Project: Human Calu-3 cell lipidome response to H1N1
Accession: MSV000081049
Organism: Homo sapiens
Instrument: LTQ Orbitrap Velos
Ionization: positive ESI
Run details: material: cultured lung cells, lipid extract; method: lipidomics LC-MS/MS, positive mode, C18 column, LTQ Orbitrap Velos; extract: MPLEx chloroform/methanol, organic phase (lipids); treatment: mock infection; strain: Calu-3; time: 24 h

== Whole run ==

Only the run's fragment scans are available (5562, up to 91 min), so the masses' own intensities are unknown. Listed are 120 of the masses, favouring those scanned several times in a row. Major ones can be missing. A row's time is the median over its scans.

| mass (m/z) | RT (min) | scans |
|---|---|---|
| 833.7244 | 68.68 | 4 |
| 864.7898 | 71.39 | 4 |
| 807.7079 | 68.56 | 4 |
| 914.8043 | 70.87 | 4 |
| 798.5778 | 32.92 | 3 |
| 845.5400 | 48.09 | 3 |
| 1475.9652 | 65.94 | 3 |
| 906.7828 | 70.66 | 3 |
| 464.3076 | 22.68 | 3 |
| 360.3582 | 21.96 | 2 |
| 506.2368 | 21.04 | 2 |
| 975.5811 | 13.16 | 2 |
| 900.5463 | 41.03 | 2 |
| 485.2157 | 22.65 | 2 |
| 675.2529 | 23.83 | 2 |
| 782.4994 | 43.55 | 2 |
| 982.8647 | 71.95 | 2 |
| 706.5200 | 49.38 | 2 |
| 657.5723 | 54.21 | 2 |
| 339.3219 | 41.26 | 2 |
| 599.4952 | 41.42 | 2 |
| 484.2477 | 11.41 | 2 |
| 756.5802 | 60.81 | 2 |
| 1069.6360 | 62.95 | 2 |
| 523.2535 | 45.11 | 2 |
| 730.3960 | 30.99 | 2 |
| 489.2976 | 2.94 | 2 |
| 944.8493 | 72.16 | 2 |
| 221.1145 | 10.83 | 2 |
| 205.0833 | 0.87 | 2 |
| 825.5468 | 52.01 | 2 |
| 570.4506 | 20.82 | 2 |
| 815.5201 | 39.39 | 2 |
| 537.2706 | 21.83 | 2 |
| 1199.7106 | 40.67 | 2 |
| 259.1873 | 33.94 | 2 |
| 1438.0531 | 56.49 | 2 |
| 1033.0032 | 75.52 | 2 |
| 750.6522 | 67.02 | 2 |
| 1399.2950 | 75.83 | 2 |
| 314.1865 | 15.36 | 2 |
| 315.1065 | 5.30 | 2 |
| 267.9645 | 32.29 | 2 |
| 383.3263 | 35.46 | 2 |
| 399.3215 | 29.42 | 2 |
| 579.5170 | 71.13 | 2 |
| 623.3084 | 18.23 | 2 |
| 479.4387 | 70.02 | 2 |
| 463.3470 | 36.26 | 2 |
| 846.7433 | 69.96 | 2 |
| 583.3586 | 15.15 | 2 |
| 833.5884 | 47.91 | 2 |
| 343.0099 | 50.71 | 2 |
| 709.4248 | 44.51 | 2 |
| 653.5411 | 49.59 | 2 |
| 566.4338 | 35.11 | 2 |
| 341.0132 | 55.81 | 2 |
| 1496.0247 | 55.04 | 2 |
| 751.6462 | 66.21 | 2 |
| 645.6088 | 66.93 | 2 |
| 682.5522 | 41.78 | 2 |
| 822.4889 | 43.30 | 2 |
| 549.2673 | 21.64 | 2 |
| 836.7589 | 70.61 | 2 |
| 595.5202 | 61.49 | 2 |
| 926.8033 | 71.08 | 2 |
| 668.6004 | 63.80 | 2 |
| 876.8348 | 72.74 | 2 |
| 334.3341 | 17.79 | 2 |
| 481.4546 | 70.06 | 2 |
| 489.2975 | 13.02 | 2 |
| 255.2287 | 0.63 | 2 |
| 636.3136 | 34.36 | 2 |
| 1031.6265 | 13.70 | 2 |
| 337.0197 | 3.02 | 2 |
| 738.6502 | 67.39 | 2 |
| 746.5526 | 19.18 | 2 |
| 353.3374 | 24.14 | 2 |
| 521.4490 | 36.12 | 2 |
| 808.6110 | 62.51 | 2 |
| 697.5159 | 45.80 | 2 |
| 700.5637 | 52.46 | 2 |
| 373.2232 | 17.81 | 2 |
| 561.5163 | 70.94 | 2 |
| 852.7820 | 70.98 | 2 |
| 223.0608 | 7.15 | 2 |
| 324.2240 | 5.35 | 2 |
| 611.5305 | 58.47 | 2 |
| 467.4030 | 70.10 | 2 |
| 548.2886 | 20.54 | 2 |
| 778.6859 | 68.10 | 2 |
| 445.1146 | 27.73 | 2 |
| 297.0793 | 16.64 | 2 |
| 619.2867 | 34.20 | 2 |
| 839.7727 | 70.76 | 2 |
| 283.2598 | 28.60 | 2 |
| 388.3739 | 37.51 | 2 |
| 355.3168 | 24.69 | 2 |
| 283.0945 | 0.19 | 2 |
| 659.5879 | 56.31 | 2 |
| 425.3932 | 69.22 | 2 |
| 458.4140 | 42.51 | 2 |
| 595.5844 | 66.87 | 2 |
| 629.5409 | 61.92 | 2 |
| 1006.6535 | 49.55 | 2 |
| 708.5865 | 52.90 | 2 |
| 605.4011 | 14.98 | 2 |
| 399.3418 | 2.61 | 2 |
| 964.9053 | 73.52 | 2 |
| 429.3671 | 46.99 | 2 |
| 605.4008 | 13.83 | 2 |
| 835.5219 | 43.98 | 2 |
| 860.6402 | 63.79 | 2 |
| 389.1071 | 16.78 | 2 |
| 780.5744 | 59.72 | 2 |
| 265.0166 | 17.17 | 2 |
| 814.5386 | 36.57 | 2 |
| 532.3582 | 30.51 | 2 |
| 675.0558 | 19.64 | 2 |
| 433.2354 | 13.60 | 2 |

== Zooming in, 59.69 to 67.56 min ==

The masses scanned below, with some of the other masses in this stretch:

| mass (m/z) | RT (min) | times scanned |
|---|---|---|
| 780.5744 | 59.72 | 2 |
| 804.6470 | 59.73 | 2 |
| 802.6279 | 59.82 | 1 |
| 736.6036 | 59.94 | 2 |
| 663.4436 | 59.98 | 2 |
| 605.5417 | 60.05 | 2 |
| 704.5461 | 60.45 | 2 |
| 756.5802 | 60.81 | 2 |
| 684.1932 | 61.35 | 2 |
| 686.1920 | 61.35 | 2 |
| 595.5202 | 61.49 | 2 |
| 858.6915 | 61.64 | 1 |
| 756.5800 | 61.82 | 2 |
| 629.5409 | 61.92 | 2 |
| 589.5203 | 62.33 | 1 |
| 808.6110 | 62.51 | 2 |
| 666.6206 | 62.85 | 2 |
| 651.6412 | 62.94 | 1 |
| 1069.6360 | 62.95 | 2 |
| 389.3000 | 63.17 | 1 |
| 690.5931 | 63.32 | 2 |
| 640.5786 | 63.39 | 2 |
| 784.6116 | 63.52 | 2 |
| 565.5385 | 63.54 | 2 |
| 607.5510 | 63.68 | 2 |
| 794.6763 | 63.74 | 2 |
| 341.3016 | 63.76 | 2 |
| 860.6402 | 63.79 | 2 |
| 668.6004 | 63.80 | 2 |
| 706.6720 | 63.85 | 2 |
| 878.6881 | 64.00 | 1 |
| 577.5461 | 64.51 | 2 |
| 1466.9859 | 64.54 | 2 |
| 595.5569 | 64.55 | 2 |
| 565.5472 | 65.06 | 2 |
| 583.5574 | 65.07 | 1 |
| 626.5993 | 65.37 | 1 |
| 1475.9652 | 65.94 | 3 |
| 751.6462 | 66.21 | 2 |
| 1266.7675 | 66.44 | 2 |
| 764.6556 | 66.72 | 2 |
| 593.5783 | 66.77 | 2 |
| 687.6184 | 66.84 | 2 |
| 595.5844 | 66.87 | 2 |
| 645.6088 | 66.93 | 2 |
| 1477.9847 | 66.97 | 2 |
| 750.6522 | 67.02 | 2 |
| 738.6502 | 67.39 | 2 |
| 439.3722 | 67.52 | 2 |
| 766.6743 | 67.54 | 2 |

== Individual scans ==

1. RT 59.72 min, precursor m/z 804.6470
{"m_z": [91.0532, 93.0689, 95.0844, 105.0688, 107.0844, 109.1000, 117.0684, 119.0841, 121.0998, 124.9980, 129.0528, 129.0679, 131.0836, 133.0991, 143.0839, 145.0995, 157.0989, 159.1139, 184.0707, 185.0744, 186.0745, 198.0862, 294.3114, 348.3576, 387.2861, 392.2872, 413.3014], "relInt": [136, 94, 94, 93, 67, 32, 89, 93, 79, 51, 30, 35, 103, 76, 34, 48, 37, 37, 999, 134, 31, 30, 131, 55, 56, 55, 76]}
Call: Ion formula probably C45H91NO8P+. This scan alone may not settle the call.

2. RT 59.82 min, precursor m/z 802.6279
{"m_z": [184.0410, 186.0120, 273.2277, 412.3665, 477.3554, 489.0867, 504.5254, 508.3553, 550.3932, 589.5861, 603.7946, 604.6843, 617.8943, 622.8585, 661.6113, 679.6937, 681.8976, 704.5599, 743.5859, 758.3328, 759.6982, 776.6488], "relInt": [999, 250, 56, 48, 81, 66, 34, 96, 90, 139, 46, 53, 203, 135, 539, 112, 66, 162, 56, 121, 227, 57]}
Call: PE 40:1, C45H88NO8P, [M+H]+; phosphatidylethanolamine by its class-specific fragments.
Peaks:
- m/z 661.6113 C43H81O4+
- m/z 704.5599 C39H79NO7P+ (C6H10O lost)

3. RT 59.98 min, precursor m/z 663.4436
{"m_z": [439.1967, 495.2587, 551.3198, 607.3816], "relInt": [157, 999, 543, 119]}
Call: Losses from the precursor: C4H8 to 607.3816. Ranked ion formulas (unconfirmed): C38H63O9+ 0.11. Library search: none.

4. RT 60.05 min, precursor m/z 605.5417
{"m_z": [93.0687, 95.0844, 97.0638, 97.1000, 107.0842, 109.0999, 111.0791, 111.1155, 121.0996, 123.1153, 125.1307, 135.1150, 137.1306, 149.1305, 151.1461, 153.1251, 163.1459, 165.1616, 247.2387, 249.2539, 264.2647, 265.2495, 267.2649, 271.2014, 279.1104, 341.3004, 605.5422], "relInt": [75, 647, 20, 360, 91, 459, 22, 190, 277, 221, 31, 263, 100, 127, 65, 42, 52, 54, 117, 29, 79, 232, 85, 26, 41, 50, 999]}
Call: Ion formula probably C39H71O4+. The selected precursor is its M+2 isotope peak.

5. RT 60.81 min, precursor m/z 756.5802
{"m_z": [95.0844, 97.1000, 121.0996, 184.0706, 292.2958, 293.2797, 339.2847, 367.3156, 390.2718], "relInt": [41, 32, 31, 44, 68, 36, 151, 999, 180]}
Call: Ion formula probably C43H81NO7P+. The selected precursor is its M+2 isotope peak.

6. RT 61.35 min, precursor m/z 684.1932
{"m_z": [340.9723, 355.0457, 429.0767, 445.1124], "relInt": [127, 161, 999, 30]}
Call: Likely siloxane background ion. This scan alone may not settle the call. Confidence 0.93.

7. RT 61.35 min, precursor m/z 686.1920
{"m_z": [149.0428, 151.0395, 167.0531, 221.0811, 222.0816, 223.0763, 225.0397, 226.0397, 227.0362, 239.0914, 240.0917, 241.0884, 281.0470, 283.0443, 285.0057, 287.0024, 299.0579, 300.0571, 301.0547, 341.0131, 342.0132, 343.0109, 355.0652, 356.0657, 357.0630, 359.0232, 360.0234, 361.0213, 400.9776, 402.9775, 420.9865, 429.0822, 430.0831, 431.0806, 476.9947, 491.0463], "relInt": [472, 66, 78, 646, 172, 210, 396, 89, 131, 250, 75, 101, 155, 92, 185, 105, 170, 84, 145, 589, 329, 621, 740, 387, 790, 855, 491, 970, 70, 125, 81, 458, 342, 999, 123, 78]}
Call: Ion formula probably C29H36NO18+. Confidence 0.50.
Peaks:
- m/z 151.0395 C8H7O3+
- m/z 221.0811 C12H13O4+
- m/z 223.0763 C15H11O2+
- m/z 225.0397 C10H9O6+
- m/z 239.0914 C12H15O5+
- m/z 241.0884 C18H11N+•
- m/z 283.0443 C12H11O8+
- m/z 287.0024 C10H7O10+
- m/z 300.0571 C8H14NO11+
- m/z 301.0547 C12H13O9+
- m/z 341.0131 C13H9O11+
- m/z 355.0652 C15H15O10+
- m/z 356.0657 C7H18NO15+
- m/z 357.0630 C21H11NO5+•
- m/z 359.0232 C13H11O12+
- m/z 402.9775 C13H7O15+
- m/z 420.9865 C13H9O16+
- m/z 429.0822 C21H17O10+
- m/z 430.0831 C13H20NO15+
- m/z 431.0806 C17H19O13+

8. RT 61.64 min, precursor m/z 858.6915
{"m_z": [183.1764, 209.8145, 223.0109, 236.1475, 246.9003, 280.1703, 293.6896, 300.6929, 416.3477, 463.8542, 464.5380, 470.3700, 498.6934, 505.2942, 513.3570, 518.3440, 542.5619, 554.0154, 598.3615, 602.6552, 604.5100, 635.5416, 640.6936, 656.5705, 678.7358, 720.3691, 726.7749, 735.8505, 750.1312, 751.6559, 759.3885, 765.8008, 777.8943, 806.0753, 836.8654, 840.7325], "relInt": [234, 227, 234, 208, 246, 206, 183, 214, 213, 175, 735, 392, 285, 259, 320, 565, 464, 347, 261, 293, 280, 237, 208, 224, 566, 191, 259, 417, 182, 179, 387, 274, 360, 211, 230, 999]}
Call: Ion formula probably C49H97NO8P+. This scan alone may not settle the call.

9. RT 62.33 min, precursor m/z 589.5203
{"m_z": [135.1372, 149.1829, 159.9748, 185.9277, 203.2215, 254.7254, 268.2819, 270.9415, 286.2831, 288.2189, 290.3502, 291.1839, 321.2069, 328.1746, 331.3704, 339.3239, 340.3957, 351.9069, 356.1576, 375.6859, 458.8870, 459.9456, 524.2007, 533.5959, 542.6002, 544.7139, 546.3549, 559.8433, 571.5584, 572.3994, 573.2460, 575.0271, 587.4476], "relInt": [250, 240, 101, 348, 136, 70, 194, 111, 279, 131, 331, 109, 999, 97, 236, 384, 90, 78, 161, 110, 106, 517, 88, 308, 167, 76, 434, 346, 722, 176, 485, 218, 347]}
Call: Ion formula probably C38H69O4+.

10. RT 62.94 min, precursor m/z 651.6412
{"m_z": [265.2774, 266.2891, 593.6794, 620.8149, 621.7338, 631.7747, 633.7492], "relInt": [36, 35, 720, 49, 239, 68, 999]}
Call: Likely inorganic or metal-containing ion. Confidence 0.65.

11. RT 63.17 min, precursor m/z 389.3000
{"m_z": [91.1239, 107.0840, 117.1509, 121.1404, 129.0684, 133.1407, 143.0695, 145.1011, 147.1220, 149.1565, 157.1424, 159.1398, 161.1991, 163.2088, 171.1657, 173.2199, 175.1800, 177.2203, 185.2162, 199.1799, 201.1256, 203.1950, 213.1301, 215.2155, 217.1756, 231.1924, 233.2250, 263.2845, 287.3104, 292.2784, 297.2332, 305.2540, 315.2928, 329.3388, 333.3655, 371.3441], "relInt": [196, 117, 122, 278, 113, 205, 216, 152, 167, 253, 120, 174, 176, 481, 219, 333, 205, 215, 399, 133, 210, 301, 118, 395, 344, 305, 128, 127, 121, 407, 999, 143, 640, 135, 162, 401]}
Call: Small ions: 145.1011 C11H13+. No confident formula. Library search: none.

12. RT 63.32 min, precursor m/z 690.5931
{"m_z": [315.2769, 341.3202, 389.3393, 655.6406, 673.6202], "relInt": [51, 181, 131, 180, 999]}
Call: Likely inorganic or metal-containing ion. This scan alone may not settle the call. Confidence 0.78.

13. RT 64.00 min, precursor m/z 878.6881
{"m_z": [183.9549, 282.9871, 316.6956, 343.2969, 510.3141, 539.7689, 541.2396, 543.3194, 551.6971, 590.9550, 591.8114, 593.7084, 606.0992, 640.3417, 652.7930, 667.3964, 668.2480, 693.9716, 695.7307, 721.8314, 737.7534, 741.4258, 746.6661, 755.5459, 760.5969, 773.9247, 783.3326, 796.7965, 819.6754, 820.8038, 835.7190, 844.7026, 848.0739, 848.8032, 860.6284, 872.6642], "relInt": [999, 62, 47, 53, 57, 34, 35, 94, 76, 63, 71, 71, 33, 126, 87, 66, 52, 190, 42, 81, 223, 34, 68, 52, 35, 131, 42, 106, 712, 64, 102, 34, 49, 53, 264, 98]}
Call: Ion formula probably C52H95NO7P+. The selected precursor is its M+2 isotope peak.

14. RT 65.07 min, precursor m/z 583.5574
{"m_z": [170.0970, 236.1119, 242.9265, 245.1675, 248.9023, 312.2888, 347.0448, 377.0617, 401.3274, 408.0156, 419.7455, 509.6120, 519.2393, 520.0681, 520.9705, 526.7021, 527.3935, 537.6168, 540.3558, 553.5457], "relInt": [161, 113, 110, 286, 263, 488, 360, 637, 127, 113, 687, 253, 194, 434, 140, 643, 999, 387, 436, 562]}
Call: Losses from the precursor: CH2O to 553.5457. Small ions: 170.0970 C12H12N+. No confident formula. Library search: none.

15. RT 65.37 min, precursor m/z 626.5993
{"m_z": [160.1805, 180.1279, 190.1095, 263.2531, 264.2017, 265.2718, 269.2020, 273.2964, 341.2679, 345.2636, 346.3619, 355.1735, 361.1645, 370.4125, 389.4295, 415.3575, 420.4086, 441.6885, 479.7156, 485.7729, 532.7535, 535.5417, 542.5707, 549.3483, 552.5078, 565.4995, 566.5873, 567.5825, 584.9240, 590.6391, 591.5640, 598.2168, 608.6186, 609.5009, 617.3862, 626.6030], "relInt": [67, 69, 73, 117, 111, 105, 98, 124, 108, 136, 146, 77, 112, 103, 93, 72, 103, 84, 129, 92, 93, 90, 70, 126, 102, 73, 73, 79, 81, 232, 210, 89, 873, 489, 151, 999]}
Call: Losses from the precursor: H2O + NH3 to 591.5640. Small ions: 160.1805 C8H22N3+. No confident formula. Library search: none.

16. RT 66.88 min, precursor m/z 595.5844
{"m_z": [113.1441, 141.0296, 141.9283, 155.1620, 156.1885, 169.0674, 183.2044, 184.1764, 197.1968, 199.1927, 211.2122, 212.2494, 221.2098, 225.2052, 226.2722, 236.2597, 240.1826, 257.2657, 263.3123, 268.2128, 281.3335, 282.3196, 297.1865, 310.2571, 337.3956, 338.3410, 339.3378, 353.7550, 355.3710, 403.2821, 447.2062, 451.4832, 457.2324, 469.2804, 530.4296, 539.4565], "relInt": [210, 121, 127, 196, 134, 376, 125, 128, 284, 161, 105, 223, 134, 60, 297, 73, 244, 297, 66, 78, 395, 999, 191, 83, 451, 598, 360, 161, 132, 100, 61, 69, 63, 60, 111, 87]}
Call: Small ions: 141.0296 C5H5N2O3+. No confident formula. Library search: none.

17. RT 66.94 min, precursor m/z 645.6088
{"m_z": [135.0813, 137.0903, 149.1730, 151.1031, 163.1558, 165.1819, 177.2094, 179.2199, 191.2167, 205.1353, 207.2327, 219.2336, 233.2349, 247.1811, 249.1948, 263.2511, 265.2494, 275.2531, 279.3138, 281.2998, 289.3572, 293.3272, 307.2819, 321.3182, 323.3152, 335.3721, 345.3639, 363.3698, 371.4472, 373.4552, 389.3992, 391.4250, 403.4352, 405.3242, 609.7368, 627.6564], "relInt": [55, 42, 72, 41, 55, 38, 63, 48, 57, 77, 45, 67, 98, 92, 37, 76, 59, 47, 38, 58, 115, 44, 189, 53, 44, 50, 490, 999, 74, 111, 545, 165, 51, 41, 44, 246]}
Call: Small ions: 163.1558 C6H19N4O+, 135.0813 C9H11O+. No confident formula. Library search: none.

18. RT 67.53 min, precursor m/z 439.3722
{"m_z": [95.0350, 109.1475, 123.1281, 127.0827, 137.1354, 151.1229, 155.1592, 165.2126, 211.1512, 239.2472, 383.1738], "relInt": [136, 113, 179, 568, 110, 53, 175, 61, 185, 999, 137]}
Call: Small ions: 151.1229 C9H15N2+, 95.0350 C3H3N4+. No confident formula. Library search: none.

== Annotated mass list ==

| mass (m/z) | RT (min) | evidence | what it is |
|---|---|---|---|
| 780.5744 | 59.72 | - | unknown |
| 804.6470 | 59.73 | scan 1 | tentatively C45H91NO8P+ |
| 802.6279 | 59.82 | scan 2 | PE 40:1, C45H88NO8P [M+H]+ |
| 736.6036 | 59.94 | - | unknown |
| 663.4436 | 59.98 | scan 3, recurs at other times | unknown (perhaps background, or a peak's tail) |
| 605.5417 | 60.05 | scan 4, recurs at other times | perhaps an isotope peak of C39H71O4+ (perhaps background, or a peak's tail) |
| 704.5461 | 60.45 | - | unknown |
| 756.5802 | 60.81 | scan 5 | perhaps an isotope peak of C43H81NO7P+ |
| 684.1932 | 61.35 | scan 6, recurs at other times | probably a siloxane background ion (perhaps background, or a peak's tail) |
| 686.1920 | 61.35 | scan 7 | tentatively C29H36NO18+ |
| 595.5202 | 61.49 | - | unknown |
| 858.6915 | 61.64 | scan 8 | tentatively C49H97NO8P+ |
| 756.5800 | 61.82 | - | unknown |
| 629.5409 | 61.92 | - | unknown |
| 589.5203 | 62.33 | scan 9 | tentatively C38H69O4+ |
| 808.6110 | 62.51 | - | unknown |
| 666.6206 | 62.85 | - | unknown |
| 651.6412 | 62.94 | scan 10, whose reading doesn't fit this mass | unknown |
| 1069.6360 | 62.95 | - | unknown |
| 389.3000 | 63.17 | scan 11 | unknown |
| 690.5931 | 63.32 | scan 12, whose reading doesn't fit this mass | unknown |
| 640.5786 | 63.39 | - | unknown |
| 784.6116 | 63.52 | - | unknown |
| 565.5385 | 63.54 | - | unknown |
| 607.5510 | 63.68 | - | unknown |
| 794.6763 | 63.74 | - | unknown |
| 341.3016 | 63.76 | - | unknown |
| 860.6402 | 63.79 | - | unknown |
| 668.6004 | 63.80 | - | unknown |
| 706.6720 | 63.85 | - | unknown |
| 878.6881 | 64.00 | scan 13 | perhaps an isotope peak of C52H95NO7P+ |
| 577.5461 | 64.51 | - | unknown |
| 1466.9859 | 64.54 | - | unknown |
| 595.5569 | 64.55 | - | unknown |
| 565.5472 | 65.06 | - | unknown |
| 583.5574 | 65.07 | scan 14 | unknown |
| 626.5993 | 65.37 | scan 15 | unknown |
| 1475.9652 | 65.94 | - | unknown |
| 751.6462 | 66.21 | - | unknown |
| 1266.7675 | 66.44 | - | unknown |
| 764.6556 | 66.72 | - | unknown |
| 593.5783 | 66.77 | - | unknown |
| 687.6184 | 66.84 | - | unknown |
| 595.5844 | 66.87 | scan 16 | unknown |
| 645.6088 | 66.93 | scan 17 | unknown |
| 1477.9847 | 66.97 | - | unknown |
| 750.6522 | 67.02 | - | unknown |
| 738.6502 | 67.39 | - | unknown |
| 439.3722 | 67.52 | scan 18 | unknown |
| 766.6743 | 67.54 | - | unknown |